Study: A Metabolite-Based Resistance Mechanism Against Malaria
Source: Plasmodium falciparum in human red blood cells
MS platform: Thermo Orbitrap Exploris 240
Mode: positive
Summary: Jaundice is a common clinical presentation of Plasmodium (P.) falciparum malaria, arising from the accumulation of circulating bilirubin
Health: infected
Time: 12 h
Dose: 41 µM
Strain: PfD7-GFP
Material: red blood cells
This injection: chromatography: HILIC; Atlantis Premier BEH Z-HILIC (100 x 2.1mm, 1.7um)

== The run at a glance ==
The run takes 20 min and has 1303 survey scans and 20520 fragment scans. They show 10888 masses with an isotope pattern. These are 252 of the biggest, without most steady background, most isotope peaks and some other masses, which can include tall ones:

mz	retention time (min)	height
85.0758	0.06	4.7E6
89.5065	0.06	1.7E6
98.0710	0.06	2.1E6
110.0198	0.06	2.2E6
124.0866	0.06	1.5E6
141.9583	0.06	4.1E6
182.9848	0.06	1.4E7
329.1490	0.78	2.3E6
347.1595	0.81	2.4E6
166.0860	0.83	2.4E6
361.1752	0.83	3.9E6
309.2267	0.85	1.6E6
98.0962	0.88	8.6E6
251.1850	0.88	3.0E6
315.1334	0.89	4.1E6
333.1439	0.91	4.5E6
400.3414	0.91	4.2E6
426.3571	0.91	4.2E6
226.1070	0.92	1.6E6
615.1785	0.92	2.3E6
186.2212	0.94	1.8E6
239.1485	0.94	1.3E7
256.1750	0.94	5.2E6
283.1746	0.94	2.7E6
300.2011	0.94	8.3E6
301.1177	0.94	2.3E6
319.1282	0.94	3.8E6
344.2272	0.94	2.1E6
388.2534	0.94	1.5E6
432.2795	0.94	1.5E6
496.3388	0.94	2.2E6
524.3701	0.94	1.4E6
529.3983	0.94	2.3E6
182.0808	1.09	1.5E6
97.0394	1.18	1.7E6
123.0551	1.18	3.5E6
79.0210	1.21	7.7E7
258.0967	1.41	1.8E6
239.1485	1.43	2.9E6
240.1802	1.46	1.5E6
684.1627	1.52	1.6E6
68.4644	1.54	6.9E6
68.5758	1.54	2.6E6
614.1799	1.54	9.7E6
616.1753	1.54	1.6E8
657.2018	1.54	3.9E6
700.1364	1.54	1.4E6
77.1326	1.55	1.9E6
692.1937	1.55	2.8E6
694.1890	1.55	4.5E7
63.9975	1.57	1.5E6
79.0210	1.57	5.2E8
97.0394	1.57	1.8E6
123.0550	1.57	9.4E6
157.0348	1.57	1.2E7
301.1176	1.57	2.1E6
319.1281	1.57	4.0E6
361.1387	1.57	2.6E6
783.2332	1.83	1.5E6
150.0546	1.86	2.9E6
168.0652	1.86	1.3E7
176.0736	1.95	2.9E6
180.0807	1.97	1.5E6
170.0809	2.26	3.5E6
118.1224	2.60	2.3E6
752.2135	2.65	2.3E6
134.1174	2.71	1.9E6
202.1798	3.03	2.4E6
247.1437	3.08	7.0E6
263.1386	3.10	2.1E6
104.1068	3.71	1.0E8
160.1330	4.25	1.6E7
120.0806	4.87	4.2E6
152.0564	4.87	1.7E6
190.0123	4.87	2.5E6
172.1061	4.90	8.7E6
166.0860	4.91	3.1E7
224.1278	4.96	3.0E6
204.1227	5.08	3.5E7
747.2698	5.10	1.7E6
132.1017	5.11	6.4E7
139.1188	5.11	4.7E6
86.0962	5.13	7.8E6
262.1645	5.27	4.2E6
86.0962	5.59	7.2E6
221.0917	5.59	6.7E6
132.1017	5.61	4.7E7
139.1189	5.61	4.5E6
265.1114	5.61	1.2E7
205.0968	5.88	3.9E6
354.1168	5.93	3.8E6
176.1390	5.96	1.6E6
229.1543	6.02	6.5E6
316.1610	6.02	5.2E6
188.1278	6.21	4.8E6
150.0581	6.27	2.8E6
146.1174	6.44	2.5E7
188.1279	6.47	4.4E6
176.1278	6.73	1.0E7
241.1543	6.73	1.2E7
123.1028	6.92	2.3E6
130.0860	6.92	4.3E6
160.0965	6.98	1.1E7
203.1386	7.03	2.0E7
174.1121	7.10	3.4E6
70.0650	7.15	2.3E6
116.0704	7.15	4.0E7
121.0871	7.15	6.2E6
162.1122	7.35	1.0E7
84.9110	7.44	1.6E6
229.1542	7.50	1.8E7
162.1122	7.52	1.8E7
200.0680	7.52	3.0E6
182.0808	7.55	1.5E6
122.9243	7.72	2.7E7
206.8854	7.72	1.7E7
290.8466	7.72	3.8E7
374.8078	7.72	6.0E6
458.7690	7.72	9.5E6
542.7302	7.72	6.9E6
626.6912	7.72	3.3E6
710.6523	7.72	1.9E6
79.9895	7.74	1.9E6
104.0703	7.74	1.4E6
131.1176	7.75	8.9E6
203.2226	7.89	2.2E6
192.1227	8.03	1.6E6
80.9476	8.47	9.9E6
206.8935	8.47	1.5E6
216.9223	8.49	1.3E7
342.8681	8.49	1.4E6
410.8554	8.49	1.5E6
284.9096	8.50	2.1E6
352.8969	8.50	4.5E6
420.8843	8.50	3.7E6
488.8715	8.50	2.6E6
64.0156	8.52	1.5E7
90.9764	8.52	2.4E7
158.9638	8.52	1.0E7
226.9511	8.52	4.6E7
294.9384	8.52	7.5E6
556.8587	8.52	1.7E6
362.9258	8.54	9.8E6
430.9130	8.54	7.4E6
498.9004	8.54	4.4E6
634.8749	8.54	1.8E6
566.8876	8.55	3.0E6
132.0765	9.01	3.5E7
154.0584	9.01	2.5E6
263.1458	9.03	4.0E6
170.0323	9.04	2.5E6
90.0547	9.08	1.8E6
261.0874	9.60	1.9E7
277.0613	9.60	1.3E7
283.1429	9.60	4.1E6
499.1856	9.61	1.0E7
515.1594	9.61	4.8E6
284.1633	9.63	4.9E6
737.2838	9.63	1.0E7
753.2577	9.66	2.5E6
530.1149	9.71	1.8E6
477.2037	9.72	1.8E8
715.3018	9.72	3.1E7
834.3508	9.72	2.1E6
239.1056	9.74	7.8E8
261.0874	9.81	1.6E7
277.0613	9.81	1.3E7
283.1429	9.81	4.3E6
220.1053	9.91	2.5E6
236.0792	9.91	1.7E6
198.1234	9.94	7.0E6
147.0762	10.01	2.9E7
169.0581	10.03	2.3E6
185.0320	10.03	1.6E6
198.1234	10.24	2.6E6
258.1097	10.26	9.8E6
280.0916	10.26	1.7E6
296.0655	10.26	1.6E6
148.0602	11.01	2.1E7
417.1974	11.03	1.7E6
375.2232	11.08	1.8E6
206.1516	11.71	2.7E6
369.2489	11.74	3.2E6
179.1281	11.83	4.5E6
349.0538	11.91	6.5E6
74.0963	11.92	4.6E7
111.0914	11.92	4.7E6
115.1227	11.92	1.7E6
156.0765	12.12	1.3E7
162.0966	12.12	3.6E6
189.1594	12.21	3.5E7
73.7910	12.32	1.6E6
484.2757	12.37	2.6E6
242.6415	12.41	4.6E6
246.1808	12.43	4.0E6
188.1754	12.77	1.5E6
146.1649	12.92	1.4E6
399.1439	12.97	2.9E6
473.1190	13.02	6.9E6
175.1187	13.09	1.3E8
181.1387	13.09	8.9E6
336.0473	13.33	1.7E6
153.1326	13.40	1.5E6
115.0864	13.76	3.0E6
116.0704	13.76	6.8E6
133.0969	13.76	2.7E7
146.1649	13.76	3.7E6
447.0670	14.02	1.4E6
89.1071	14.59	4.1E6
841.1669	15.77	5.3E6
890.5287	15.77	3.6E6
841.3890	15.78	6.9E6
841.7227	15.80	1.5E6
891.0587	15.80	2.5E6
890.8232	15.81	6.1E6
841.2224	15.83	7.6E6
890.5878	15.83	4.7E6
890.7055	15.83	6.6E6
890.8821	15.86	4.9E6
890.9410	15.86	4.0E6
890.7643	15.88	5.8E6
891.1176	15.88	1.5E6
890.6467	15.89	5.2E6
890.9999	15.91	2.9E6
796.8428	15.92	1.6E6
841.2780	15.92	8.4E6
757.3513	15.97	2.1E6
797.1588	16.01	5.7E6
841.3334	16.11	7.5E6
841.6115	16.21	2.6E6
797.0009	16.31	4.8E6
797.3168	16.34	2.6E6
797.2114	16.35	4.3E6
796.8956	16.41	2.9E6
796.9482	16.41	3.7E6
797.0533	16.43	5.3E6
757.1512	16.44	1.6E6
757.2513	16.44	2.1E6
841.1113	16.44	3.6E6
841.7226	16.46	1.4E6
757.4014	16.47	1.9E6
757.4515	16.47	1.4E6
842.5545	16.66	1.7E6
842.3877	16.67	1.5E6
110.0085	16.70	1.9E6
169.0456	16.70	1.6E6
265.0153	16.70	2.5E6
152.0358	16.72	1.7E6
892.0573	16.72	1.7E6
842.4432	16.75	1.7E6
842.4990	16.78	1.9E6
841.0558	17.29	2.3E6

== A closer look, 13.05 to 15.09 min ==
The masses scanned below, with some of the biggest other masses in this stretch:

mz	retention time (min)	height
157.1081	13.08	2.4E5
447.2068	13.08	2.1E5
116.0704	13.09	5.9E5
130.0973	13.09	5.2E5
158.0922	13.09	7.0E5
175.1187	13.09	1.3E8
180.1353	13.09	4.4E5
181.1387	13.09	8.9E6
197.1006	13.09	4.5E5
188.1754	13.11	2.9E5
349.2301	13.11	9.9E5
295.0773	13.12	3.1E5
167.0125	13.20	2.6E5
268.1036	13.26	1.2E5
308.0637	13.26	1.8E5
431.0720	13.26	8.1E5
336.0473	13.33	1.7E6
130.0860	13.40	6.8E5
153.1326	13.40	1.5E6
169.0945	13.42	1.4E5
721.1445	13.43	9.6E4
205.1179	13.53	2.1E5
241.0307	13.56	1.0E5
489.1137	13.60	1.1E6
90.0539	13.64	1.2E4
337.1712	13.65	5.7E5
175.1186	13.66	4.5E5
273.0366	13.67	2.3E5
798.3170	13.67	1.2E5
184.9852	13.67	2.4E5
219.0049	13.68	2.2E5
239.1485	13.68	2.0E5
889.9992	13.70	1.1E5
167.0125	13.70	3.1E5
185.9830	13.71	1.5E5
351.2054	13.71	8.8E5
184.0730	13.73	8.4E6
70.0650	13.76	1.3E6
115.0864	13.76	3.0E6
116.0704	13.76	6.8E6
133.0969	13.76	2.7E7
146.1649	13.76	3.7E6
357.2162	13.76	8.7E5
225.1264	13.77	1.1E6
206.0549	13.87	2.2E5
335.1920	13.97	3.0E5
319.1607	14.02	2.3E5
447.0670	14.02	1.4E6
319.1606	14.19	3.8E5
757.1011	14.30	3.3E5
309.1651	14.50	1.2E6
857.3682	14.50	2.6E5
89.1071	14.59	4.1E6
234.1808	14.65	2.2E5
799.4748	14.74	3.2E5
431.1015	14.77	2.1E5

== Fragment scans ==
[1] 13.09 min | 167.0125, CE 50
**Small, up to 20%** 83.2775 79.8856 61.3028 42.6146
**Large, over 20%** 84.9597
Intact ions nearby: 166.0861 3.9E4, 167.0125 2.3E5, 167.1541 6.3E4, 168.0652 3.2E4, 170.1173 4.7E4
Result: Likely inorganic or metal-containing ion. This scan alone may not settle the call. Estimated probability 0.78.

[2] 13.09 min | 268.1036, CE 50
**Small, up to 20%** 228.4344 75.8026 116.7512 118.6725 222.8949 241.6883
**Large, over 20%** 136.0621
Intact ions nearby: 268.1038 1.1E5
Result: Composition C10H14N5O4+; not identified further. This scan alone may not settle the call. Estimated probability 0.97.
Chance of each structure for C10H13N5O4 [M+H]+: 14% 2-(hydroxymethyl)-5-(2-imino-1H-purin-9-yl)oxolane-3,4-diol, N=c1nc2c(c[nH]1)ncn2C1OC(CO)C(O)C1O; 5% Adenosine, Nc1ncnc2c1ncn2C1OC(CO)C(O)C1O; 4% 2-(6-aminopurin-9-yl)oxane-3,4,5-triol, Nc1ncnc2c1ncn2C1OCC(O)C(O)C1O; 77% other
Annotated peaks: 136.0621 C5H6N5+

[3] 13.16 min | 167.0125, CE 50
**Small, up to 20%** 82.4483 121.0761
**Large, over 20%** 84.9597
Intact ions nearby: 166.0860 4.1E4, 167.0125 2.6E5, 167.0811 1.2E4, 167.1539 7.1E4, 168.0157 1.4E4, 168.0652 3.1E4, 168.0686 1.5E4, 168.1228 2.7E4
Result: Likely inorganic or metal-containing ion. This scan alone may not settle the call. Estimated probability 0.78.

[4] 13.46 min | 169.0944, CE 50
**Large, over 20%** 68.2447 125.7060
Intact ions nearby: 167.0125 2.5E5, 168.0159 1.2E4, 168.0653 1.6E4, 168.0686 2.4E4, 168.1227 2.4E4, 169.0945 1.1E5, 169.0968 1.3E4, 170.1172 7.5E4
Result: Composition C6H14N2NaO2+; not identified further. This ion alone may not settle the call. Some main peaks are unassigned, so the spectrum may be mixed.

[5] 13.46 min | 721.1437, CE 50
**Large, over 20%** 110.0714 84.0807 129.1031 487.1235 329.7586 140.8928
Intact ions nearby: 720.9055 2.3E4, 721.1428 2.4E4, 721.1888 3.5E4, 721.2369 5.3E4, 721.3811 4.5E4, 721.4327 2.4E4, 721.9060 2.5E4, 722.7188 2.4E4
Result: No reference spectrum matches. No formula scored well. Low-mass fragments fit 110.0714 C5H8N3+, 84.0807 C5H10N+. Commonly read as 110.0714 (histidine immonium), 84.0807 (lysine or pipecolate immonium), though other structures fit. The spectrum may be mixed.

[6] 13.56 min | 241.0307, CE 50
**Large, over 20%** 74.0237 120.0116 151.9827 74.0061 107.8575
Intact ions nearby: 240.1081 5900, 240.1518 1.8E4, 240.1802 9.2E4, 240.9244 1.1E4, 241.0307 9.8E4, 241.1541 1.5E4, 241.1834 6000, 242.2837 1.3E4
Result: C6H12N2O4S2, seen as [M+H]+; assigned to Cystine, NC(CSSCC(N)C(=O)O)C(=O)O. Estimated probability 0.92. Likely class: Carboxylic acids and derivatives.
Chance of each structure for C6H12N2O4S2 [M+H]+: 92% Cystine, NC(CSSCC(N)C(=O)O)C(=O)O; 8% other
Annotated peaks: 151.9827 C3H6NO2S2+; 120.0116 C3H6NO2S+; 74.0237 C2H4NO2+; 74.0061 C2H4NS+

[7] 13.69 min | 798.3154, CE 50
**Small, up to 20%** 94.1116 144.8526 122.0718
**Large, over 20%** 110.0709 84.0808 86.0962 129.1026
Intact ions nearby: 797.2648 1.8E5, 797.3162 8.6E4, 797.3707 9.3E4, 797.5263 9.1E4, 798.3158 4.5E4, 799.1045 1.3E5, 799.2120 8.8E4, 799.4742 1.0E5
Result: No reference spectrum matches. No formula scored well. Low-mass fragments fit 110.0709 C5H8N3+, 86.0962 C5H12N+, 84.0808 C5H10N+. Commonly read as 110.0709 (histidine immonium), 86.0962 (leucine or isoleucine immonium), 84.0808 (lysine or pipecolate immonium), though other structures fit. The spectrum may be mixed.

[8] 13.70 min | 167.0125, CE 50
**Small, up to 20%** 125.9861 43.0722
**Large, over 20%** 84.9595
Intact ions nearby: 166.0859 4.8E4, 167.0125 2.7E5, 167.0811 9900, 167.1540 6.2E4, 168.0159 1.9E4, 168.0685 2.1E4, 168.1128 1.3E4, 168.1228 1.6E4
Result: Probably not a sample metabolite as such: calcium adduct ion, CaC5H7N2O2+. This scan alone may not settle the call. Estimated probability 0.87.

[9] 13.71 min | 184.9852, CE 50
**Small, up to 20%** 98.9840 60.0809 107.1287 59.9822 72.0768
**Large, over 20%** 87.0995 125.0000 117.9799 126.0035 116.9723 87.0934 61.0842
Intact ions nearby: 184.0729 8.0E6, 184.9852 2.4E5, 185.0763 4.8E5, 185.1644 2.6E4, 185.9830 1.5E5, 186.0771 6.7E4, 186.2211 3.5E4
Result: Likely inorganic or metal-containing ion. This scan alone may not settle the call. Estimated probability 0.78. The spectrum may be mixed.

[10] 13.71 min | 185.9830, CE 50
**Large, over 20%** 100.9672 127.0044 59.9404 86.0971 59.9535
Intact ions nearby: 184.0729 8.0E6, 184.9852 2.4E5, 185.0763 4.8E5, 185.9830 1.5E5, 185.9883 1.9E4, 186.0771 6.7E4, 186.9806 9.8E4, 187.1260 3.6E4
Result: Likely inorganic or metal-containing ion. Estimated probability 0.65. The spectrum may be mixed.

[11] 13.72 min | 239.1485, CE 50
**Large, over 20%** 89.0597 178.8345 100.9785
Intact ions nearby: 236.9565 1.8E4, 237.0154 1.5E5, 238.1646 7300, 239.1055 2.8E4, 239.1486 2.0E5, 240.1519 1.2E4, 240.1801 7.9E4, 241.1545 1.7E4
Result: Tentatively pentaethylene glycol, OCCOCCOCCOCCOCCO (C10H22O6, [M+H]+). Estimated probability 0.51.
Chance of each structure for C10H22O6 [M+H]+: 51% pentaethylene glycol, OCCOCCOCCOCCOCCO; 49% other
Annotated peaks: 89.0597 C4H9O2+

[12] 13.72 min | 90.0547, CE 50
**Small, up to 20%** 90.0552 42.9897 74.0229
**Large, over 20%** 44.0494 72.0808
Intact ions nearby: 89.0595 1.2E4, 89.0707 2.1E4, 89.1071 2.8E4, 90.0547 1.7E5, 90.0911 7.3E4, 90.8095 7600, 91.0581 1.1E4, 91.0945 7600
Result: Ion C3H8NO2+, likely [M+H]+ of C3H7NO2; structure open. Estimated probability 0.83.
Chance of each structure for C3H7NO2 [M+H]+: 17% Sarcosine, CNCC(=O)O; 83% other
Annotated peaks: 90.0552 precursor; 74.0229 C2H4NO2+; 44.0494 C2H6N+

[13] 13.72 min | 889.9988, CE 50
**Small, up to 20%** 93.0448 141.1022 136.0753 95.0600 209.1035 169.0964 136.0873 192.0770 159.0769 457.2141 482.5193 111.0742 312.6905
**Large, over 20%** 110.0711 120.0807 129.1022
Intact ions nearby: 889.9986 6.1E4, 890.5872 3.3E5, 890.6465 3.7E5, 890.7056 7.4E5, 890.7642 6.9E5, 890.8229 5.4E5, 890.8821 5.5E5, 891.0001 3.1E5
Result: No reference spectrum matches. No formula scored well. Low-mass fragments fit 141.1022 C7H13N2O+, 136.0753 C8H10NO+, 129.1022 C6H13N2O+, 120.0807 C8H10N+, 110.0711 C5H8N3+, 95.0600 C5H7N2+, 93.0448 C5H5N2+. Commonly read as 120.0807 (phenylalanine immonium), 110.0711 (histidine immonium), though other structures fit. The spectrum may be mixed.

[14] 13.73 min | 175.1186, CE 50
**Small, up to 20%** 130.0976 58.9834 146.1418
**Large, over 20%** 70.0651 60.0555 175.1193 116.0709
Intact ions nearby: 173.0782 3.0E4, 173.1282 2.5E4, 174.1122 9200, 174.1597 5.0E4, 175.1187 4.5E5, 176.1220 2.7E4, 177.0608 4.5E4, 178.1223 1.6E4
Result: Tentatively Arginine, NC(N)=NCCCC(N)C(=O)O (C6H14N4O2, [M+H]+). Estimated probability 0.68. Likely class: Carboxylic acids and derivatives.
Chance of each structure for C6H14N4O2 [M+H]+: 68% Arginine, NC(N)=NCCCC(N)C(=O)O; 32% other
Annotated peaks: 175.1193 precursor; 130.0976 C5H12N3O+; 116.0709 C5H10NO2+; 70.0651 C4H8N+

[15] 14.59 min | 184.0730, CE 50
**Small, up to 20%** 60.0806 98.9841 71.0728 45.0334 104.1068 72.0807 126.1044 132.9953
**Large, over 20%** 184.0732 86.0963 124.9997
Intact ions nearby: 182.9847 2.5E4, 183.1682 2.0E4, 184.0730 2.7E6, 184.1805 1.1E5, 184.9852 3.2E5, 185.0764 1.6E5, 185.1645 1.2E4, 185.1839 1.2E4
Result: Composition C5H15NO4P+; not identified further. Estimated probability 1.00.
Annotated peaks: 184.0732 precursor; 124.9997 C2H6O4P+; 104.1068 C5H14NO+; 98.9841 H4O4P+; 86.0963 C5H12N+; 60.0806 C3H10N+; 45.0334 C2H5O+

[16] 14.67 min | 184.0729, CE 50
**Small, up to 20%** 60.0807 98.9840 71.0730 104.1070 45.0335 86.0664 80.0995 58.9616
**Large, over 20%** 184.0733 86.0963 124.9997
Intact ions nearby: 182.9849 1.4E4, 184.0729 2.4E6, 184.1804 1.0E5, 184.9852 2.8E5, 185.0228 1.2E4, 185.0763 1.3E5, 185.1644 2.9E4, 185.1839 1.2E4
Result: Composition C5H15NO4P+; not identified further. Estimated probability 1.00.
Annotated peaks: 184.0733 precursor; 124.9997 C2H6O4P+; 104.1070 C5H14NO+; 98.9840 H4O4P+; 86.0963 C5H12N+; 60.0807 C3H10N+; 45.0335 C2H5O+

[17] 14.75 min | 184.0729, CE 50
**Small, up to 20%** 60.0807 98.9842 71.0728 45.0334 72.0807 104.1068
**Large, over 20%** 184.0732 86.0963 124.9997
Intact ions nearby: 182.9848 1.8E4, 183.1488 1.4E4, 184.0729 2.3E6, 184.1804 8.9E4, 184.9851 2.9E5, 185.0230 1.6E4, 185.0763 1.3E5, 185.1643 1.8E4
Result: Composition C5H15NO4P+; not identified further. Estimated probability 1.00.
Annotated peaks: 184.0732 precursor; 124.9997 C2H6O4P+; 104.1068 C5H14NO+; 98.9842 H4O4P+; 86.0963 C5H12N+; 72.0807 C4H10N+; 60.0807 C3H10N+; 45.0334 C2H5O+

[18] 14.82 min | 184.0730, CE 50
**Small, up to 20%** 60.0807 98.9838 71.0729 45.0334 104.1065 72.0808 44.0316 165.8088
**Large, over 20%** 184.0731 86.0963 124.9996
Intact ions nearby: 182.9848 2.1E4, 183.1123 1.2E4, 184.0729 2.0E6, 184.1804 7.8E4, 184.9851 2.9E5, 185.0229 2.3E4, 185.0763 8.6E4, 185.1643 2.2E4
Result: Composition C5H15NO4P+; not identified further. Estimated probability 1.00.
Annotated peaks: 184.0731 precursor; 124.9996 C2H6O4P+; 104.1065 C5H14NO+; 98.9838 H4O4P+; 86.0963 C5H12N+; 60.0807 C3H10N+; 45.0334 C2H5O+

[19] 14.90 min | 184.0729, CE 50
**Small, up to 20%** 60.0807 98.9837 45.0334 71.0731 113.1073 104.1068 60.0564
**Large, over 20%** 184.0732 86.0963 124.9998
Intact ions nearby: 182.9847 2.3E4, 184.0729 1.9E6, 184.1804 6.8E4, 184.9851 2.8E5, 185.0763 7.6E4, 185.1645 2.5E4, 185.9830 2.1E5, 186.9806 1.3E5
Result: Composition C5H15NO4P+; not identified further. Estimated probability 1.00.
Annotated peaks: 184.0732 precursor; 124.9998 C2H6O4P+; 104.1068 C5H14NO+; 98.9837 H4O4P+; 86.0963 C5H12N+; 60.0807 C3H10N+; 45.0334 C2H5O+

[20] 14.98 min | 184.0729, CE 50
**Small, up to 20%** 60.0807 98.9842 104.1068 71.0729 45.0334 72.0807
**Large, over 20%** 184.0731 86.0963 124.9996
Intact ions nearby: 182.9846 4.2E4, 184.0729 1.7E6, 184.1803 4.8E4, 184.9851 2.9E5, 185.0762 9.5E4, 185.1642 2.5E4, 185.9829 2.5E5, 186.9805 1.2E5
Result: Composition C5H15NO4P+; not identified further. Estimated probability 1.00.
Annotated peaks: 184.0731 precursor; 124.9996 C2H6O4P+; 104.1068 C5H14NO+; 98.9842 H4O4P+; 86.0963 C5H12N+; 72.0807 C4H10N+; 60.0807 C3H10N+; 45.0334 C2H5O+

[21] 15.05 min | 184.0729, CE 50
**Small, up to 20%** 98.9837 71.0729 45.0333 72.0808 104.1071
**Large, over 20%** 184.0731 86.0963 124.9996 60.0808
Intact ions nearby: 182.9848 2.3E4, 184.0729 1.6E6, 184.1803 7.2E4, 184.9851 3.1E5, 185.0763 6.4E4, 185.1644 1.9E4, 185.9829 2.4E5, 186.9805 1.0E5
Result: Composition C5H15NO4P+; not identified further. Estimated probability 1.00.
Annotated peaks: 184.0731 precursor; 124.9996 C2H6O4P+; 104.1071 C5H14NO+; 98.9837 H4O4P+; 86.0963 C5H12N+; 72.0808 C4H10N+; 60.0808 C3H10N+; 45.0333 C2H5O+

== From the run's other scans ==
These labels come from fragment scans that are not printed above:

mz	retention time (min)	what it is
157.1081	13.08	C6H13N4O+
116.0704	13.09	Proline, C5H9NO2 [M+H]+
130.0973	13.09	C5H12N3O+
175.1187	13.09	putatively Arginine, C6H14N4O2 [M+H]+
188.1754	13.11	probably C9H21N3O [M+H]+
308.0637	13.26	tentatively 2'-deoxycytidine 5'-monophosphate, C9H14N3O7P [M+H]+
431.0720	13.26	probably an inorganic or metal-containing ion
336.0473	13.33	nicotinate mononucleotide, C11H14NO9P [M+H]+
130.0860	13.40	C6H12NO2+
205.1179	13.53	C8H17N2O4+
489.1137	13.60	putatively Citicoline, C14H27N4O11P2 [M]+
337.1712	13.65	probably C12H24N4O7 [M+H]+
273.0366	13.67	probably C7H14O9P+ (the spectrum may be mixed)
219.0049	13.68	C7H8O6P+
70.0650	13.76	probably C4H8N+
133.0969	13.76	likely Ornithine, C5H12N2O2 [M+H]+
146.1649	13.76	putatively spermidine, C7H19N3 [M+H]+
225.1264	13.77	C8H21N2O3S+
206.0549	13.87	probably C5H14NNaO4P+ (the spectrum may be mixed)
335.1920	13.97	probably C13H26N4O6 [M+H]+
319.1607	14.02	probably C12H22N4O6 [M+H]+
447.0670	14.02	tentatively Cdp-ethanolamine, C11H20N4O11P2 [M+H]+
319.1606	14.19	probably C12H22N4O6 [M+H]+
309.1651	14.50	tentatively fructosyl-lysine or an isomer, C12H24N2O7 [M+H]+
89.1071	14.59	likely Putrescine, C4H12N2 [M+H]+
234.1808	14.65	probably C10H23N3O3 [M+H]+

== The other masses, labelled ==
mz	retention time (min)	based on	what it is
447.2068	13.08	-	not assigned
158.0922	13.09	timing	probably [M+H-NH3]+ of the molecule that gives 175.1187 (putatively Arginine)
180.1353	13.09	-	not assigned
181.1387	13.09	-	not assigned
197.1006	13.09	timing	probably [M+Na]+ of the molecule that gives 175.1187 (putatively Arginine)
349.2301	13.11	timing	probably [2M+H]+ of the molecule that gives 175.1187 (putatively Arginine)
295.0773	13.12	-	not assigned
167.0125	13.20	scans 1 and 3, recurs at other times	probably an inorganic or metal-containing ion (perhaps background, or a peak's tail)
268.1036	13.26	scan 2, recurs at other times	probably C10H14N5O4+ (perhaps background, or a peak's tail)
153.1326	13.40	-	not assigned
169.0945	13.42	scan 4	probably C6H14N2NaO2+ (the spectrum may be mixed)
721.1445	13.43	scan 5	not assigned
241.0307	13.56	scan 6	Cystine, C6H12N2O4S2 [M+H]+
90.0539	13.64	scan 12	probably C3H7NO2 [M+H]+
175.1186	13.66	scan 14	tentatively Arginine, C6H14N4O2 [M+H]+
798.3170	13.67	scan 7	not assigned
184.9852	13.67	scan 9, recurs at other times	probably an inorganic or metal-containing ion (perhaps background, or a peak's tail)
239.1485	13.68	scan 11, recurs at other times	tentatively pentaethylene glycol, C10H22O6 [M+H]+, usually a lab contaminant (perhaps background, or a peak's tail)
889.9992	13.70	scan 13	not assigned
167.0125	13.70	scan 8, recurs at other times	probably a calcium adduct ion (perhaps background, or a peak's tail)
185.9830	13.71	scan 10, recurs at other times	probably an inorganic or metal-containing ion (perhaps background, or a peak's tail)
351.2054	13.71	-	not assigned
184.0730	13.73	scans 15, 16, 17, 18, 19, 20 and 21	C5H15NO4P+
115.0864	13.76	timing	probably [M+H-H2O]+ of the molecule that gives 133.0969 (likely Ornithine)
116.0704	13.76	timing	probably [M+H-NH3]+ of the molecule that gives 133.0969 (likely Ornithine)
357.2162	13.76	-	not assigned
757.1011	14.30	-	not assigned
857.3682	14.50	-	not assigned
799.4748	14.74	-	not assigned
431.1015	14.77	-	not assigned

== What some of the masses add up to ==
- At 13.09 min, 4 masses probably come from one molecule, putatively Arginine (C6H14N4O2): 175.1187 [M+H]+, 197.1006 [M+Na]+, 349.2301 [2M+H]+ and 158.0922 [M+H-NH3]+.
- At 13.76 min, 3 masses probably come from one molecule, likely Ornithine (C5H12N2O2): 133.0969 [M+H]+, 115.0864 [M+H-H2O]+ and 116.0704 [M+H-NH3]+.